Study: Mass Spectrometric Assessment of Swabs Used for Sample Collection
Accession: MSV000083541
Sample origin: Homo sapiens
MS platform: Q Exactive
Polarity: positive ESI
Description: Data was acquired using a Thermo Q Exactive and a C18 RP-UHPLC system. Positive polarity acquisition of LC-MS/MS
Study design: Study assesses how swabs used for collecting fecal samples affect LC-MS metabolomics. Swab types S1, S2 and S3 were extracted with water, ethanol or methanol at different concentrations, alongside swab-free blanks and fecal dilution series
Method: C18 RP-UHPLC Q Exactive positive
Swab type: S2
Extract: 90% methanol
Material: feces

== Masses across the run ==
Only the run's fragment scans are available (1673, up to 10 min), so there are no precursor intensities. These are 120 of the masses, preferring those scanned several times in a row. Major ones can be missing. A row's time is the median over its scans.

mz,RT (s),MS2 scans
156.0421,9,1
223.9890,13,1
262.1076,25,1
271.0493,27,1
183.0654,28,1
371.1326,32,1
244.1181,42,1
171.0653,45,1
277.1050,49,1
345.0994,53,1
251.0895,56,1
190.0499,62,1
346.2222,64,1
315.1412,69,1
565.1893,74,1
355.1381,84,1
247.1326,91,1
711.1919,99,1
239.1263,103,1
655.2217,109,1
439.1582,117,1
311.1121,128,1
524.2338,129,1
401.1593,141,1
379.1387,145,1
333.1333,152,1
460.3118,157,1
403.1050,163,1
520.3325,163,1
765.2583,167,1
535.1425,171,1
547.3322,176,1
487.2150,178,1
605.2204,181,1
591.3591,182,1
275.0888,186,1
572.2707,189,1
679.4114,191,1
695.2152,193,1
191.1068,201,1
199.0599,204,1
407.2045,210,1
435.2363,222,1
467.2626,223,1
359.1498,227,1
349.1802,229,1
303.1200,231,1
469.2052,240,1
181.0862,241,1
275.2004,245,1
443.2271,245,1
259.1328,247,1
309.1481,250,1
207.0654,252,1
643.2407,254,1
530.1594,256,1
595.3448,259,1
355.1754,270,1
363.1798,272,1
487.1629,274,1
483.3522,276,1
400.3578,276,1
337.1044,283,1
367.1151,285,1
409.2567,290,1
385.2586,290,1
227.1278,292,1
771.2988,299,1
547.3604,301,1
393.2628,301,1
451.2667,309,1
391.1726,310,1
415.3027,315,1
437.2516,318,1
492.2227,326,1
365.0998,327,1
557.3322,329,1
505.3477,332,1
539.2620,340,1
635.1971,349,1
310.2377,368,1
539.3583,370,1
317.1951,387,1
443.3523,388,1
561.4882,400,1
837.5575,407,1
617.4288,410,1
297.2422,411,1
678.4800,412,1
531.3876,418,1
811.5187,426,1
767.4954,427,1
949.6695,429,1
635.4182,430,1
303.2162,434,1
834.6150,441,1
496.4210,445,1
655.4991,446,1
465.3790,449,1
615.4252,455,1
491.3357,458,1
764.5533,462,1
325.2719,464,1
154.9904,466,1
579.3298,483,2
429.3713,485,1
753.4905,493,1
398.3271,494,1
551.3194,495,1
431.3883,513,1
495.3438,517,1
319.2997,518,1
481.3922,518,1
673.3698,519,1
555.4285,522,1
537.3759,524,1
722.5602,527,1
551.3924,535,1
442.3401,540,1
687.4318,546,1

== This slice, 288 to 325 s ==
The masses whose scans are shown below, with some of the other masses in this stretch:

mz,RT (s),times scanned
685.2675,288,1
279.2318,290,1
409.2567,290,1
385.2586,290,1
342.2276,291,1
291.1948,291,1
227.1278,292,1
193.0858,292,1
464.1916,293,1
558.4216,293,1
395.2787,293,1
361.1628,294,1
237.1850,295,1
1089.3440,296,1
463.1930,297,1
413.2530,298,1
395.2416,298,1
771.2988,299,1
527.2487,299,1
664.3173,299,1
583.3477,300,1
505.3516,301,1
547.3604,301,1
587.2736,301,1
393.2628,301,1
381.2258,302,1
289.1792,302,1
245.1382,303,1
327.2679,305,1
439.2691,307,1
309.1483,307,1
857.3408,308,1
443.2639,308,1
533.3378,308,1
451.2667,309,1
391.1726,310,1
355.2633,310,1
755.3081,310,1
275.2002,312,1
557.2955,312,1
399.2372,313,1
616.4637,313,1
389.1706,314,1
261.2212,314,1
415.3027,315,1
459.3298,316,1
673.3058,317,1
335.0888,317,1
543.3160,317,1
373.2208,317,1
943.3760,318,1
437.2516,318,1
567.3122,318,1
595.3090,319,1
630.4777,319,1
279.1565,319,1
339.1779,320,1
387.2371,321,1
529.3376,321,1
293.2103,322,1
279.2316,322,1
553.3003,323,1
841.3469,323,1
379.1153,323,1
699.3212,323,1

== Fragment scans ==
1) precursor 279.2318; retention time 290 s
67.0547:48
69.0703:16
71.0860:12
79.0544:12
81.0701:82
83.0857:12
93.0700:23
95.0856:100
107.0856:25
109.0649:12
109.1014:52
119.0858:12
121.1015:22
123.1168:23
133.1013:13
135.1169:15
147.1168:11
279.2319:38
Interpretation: Fragments: 109.1014 C8H13+, 95.0856 C7H11+, 81.0701 C6H9+, 67.0547 C5H7+. Composition C18H31O2+; not identified further. Likely class: Fatty Acyls.

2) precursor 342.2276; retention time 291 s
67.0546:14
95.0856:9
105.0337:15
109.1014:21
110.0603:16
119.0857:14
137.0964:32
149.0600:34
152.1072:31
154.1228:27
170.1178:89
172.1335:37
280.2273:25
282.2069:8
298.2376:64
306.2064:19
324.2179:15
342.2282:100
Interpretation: Fragment formulas: 298.2376 C17H32NO3+, 172.1335 C9H18NO2+, 170.1178 C9H16NO2+, 152.1072 C9H14NO+, 149.0600 C9H9O2+, 137.0964 C9H13O+. Composition C18H32NO5+; not identified further.

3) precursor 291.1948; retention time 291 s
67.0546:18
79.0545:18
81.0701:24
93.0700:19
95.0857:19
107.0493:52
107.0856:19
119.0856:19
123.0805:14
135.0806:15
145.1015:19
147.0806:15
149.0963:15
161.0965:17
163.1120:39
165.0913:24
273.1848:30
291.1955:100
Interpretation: Assigned ions: 273.1848 C18H25O2+, 163.1120 C11H15O+, 107.0493 C7H7O+. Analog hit: FA 18:4;O | [M+H-H2O]+ | delta +15.9949 | +O. Ion formula C18H27O3+. Reads as an extra oxygen (hydroxylated or oxidized form). The link is tentative.

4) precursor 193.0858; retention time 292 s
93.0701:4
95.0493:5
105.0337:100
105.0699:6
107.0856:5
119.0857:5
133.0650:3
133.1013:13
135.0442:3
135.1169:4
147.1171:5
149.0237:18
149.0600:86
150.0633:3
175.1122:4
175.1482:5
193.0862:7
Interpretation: Fragment formulas: 149.0600 C9H9O2+, 149.0237 C8H5O3+, 105.0699 C8H9+, 105.0337 C7H5O+. Composition C11H13O3+; not identified further.

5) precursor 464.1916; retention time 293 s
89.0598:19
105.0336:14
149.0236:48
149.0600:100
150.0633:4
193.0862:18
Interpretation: Peaks explained: 193.0862 C11H13O3+, 149.0600 C9H9O2+, 149.0236 C8H5O3+, 89.0598 C4H9O2+. Ion C23H30NO9+, likely [M+NH4]+ of C23H26O9; structure open.
Ranked candidates for C23H26O9 [M+NH4]+:
- O=C(OCCOCCOC(=O)c1ccccc1C(=O)OCCOCCO)c1ccccc1 (in silico) 0.23
- not listed 0.77

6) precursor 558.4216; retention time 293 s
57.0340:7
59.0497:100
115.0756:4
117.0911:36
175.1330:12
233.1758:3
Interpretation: Fragment formulas: 175.1330 C9H19O3+, 117.0911 C6H13O2+, 59.0497 C3H7O+, 57.0340 C3H5O+. Best structure, with high confidence: PPG (9), CC(O)COC(C)COC(C)COC(C)COC(C)COC(C)COC(C)COC(C)COC(C)CO (C27H56O10, [M+NH4]+).
Ranked candidates for C27H56O10 [M+NH4]+:
- PPG (9), CC(O)COC(C)COC(C)COC(C)COC(C)COC(C)COC(C)COC(C)COC(C)CO 0.97
- not listed 0.03

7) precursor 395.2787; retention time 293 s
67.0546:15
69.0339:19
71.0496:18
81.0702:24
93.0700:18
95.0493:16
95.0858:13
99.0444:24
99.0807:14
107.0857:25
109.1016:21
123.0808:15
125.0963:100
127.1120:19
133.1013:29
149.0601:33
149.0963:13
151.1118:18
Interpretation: Fragments: 149.0601 C9H9O2+, 133.1013 C10H13+, 125.0963 C8H13O+, 107.0857 C8H11+. Composition C23H39O5+; not identified further.

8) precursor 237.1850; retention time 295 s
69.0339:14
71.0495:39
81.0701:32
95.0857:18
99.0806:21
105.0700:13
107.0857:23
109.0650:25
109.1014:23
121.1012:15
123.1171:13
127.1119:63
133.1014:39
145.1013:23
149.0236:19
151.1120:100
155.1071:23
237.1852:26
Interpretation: Peaks explained: 151.1120 C10H15O+, 133.1014 C10H13+, 127.1119 C8H15O+, 109.0650 C7H9O+, 81.0701 C6H9+, 71.0495 C4H7O+. Composition C15H25O2+; not identified further.

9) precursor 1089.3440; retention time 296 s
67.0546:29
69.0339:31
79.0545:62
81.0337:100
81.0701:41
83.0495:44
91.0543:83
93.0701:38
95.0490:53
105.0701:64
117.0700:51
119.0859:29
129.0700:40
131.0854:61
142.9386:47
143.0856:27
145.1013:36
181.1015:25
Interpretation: Small ions: 131.0854 C10H11+, 105.0701 C8H9+, 91.0543 C7H7+, 81.0337 C5H5O+, 79.0545 C6H7+. No formula scored well. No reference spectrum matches.

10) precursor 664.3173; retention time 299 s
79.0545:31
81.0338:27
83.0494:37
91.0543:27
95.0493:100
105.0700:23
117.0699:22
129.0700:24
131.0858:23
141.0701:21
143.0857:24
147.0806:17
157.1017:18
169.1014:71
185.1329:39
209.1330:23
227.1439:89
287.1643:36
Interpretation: Ion C30H50NO15+, likely [M+NH4]+ of C30H46O15; structure open.

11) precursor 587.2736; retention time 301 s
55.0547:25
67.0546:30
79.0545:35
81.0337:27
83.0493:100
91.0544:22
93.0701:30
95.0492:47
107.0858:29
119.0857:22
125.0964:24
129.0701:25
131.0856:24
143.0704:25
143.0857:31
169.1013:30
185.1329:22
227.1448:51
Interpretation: Best ion formula, uncertain: C28H43O13+.

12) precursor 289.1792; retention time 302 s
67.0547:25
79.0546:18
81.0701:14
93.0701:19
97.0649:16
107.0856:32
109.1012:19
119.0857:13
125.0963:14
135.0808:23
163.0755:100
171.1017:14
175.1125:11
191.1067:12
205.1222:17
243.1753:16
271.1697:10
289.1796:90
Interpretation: Peaks explained: 163.0755 C10H11O2+, 107.0856 C8H11+. Composition C18H25O3+; not identified further.

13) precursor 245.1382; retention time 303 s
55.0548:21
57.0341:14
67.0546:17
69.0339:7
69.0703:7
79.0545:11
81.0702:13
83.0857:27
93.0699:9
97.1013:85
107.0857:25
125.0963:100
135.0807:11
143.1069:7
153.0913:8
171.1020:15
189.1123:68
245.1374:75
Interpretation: Assigned product ions: 125.0963 C8H13O+, 97.1013 C7H13+. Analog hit: Diethyl 2-methyl-3-oxosuccinate | CCOC(=O)C(=O)C(C)C(=O)OCC | [M+H]+ | delta +42.0470 | +C3H6. Formula C12H20O5, [M+H]+. The formula is firmer than the structure.

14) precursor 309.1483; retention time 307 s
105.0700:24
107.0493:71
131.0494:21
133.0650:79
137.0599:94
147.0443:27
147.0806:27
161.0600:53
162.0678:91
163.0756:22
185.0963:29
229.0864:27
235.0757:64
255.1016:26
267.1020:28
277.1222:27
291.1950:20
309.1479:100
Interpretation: Fragment formulas: 137.0599 C8H9O2+, 133.0650 C9H9O+. Composition C20H21O3+; not identified further.

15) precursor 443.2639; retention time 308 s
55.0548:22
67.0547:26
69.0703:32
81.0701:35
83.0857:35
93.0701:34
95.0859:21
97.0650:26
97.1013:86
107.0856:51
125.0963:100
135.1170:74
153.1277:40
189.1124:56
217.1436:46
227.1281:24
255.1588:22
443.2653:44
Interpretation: Fragments: 217.1436 C11H21O4+, 189.1124 C9H17O4+, 135.1170 C10H15+, 125.0963 C8H13O+, 107.0856 C8H11+, 97.1013 C7H13+. Composition C23H39O8+; not identified further.

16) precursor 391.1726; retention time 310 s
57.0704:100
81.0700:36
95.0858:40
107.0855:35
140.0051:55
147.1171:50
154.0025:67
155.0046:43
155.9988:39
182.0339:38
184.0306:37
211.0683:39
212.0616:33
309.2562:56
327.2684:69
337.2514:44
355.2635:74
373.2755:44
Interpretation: Peaks explained: 147.1171 C11H15+, 95.0858 C7H11+, 81.0700 C6H9+, 57.0704 C4H9+. Best ion formula, uncertain: C19H28NaO7+.

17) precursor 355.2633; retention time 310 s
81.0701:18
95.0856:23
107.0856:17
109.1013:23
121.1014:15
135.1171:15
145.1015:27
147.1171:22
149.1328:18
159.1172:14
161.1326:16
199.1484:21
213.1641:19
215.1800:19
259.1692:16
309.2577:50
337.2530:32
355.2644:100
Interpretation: Fragment formulas: 337.2530 C24H33O+, 309.2577 C23H33+, 147.1171 C11H15+, 145.1015 C11H13+, 109.1013 C8H13+, 95.0856 C7H11+. Composition C24H35O2+; not identified further.

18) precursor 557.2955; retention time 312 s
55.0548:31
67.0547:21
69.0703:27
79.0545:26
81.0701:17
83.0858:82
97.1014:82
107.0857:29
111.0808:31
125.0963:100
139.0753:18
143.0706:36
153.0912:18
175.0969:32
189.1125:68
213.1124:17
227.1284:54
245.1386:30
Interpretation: Peaks explained: 125.0963 C8H13O+, 83.0858 C6H11+. Composition C28H45O11+; not identified further.

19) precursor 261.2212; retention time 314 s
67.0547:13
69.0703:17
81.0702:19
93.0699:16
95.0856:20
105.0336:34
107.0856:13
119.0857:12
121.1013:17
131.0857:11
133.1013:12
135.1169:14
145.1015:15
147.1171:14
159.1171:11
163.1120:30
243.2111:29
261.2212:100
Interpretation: Composition C18H29O+; not identified further.

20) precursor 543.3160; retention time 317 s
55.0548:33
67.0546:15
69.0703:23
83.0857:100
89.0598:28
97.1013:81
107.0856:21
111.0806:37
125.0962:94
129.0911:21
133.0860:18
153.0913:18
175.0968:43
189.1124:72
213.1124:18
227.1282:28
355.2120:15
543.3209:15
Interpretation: Best ion formula, uncertain: C28H47O10+. This ion alone may not settle the call.

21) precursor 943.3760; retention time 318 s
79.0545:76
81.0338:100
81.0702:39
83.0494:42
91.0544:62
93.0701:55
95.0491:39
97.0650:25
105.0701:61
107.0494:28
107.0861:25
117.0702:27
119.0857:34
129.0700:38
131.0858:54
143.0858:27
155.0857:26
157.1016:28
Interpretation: Small ions: 105.0701 C8H9+, 93.0701 C7H9+, 91.0544 C7H7+, 81.0338 C5H5O+, 79.0545 C6H7+. No formula scored well. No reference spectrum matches.

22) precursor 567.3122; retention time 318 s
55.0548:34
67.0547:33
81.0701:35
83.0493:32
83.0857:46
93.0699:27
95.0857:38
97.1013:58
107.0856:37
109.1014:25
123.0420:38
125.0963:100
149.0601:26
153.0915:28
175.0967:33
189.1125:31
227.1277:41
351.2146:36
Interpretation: Small ions: 125.0963 C8H13O+, 107.0856 C8H11+, 97.1013 C7H13+, 95.0857 C7H11+, 83.0857 C6H11+. Candidate ion formulas, none certain: C25H47N2O12+ 0.48. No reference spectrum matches.

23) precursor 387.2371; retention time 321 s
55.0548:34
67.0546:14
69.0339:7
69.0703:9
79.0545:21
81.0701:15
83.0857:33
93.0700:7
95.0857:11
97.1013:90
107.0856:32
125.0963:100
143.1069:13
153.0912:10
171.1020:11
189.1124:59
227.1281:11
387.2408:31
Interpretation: Assigned ions: 189.1124 C9H17O4+, 125.0963 C8H13O+, 97.1013 C7H13+, 55.0548 C4H7+. Composition C20H35O7+; not identified further.

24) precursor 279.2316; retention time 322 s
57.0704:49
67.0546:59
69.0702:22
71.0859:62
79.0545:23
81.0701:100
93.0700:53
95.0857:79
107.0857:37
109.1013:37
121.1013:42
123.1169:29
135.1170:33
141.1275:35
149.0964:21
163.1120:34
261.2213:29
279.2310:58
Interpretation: Peaks explained: 95.0857 C7H11+, 81.0701 C6H9+, 71.0859 C5H11+. Composition C18H31O2+; not identified further.

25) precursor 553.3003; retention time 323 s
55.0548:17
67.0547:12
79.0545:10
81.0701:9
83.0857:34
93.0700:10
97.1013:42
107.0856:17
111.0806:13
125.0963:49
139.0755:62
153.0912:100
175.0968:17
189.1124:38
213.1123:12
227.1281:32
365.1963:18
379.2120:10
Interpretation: Best ion formula, uncertain: C29H45O10+. This ion alone may not settle the call.

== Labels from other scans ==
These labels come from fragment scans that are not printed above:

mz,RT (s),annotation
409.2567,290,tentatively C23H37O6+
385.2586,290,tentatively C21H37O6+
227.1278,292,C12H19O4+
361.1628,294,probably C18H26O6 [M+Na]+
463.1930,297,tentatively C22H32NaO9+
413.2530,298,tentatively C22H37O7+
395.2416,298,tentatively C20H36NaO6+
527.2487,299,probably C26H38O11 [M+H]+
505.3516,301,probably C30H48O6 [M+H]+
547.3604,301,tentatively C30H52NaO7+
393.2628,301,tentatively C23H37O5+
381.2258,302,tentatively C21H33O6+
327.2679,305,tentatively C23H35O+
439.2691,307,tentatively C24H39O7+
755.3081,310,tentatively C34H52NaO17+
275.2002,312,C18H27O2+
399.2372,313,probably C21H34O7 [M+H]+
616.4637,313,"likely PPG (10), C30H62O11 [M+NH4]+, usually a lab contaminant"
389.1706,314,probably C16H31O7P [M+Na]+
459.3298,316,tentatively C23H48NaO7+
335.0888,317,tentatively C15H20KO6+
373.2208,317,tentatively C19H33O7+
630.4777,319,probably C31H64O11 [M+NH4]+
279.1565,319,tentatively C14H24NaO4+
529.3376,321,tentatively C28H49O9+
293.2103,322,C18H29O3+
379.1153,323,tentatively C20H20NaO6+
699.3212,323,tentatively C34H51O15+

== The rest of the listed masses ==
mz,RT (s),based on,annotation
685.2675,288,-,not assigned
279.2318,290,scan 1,C18H31O2+
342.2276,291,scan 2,C18H32NO5+
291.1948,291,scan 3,C18H27O3+
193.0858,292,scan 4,C11H13O3+
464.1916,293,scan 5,probably C23H26O9 [M+NH4]+
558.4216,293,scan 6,"PPG (9), C27H56O10 [M+NH4]+, usually a lab contaminant"
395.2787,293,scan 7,C23H39O5+
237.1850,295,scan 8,C15H25O2+
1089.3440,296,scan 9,not assigned
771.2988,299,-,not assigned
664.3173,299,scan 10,probably C30H46O15 [M+NH4]+
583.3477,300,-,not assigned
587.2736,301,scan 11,tentatively C28H43O13+
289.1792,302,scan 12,C18H25O3+
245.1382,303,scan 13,probably C12H20O5 [M+H]+
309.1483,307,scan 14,C20H21O3+
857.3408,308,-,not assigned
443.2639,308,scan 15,C23H39O8+
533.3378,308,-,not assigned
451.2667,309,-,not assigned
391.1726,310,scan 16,tentatively C19H28NaO7+
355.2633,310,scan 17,C24H35O2+
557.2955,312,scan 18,C28H45O11+
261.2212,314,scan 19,C18H29O+
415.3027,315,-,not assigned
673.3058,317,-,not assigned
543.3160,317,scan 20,tentatively C28H47O10+
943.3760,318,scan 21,not assigned
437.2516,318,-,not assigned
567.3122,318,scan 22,not assigned
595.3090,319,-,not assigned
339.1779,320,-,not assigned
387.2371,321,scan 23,C20H35O7+
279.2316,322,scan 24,C18H31O2+
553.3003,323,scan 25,tentatively C29H45O10+
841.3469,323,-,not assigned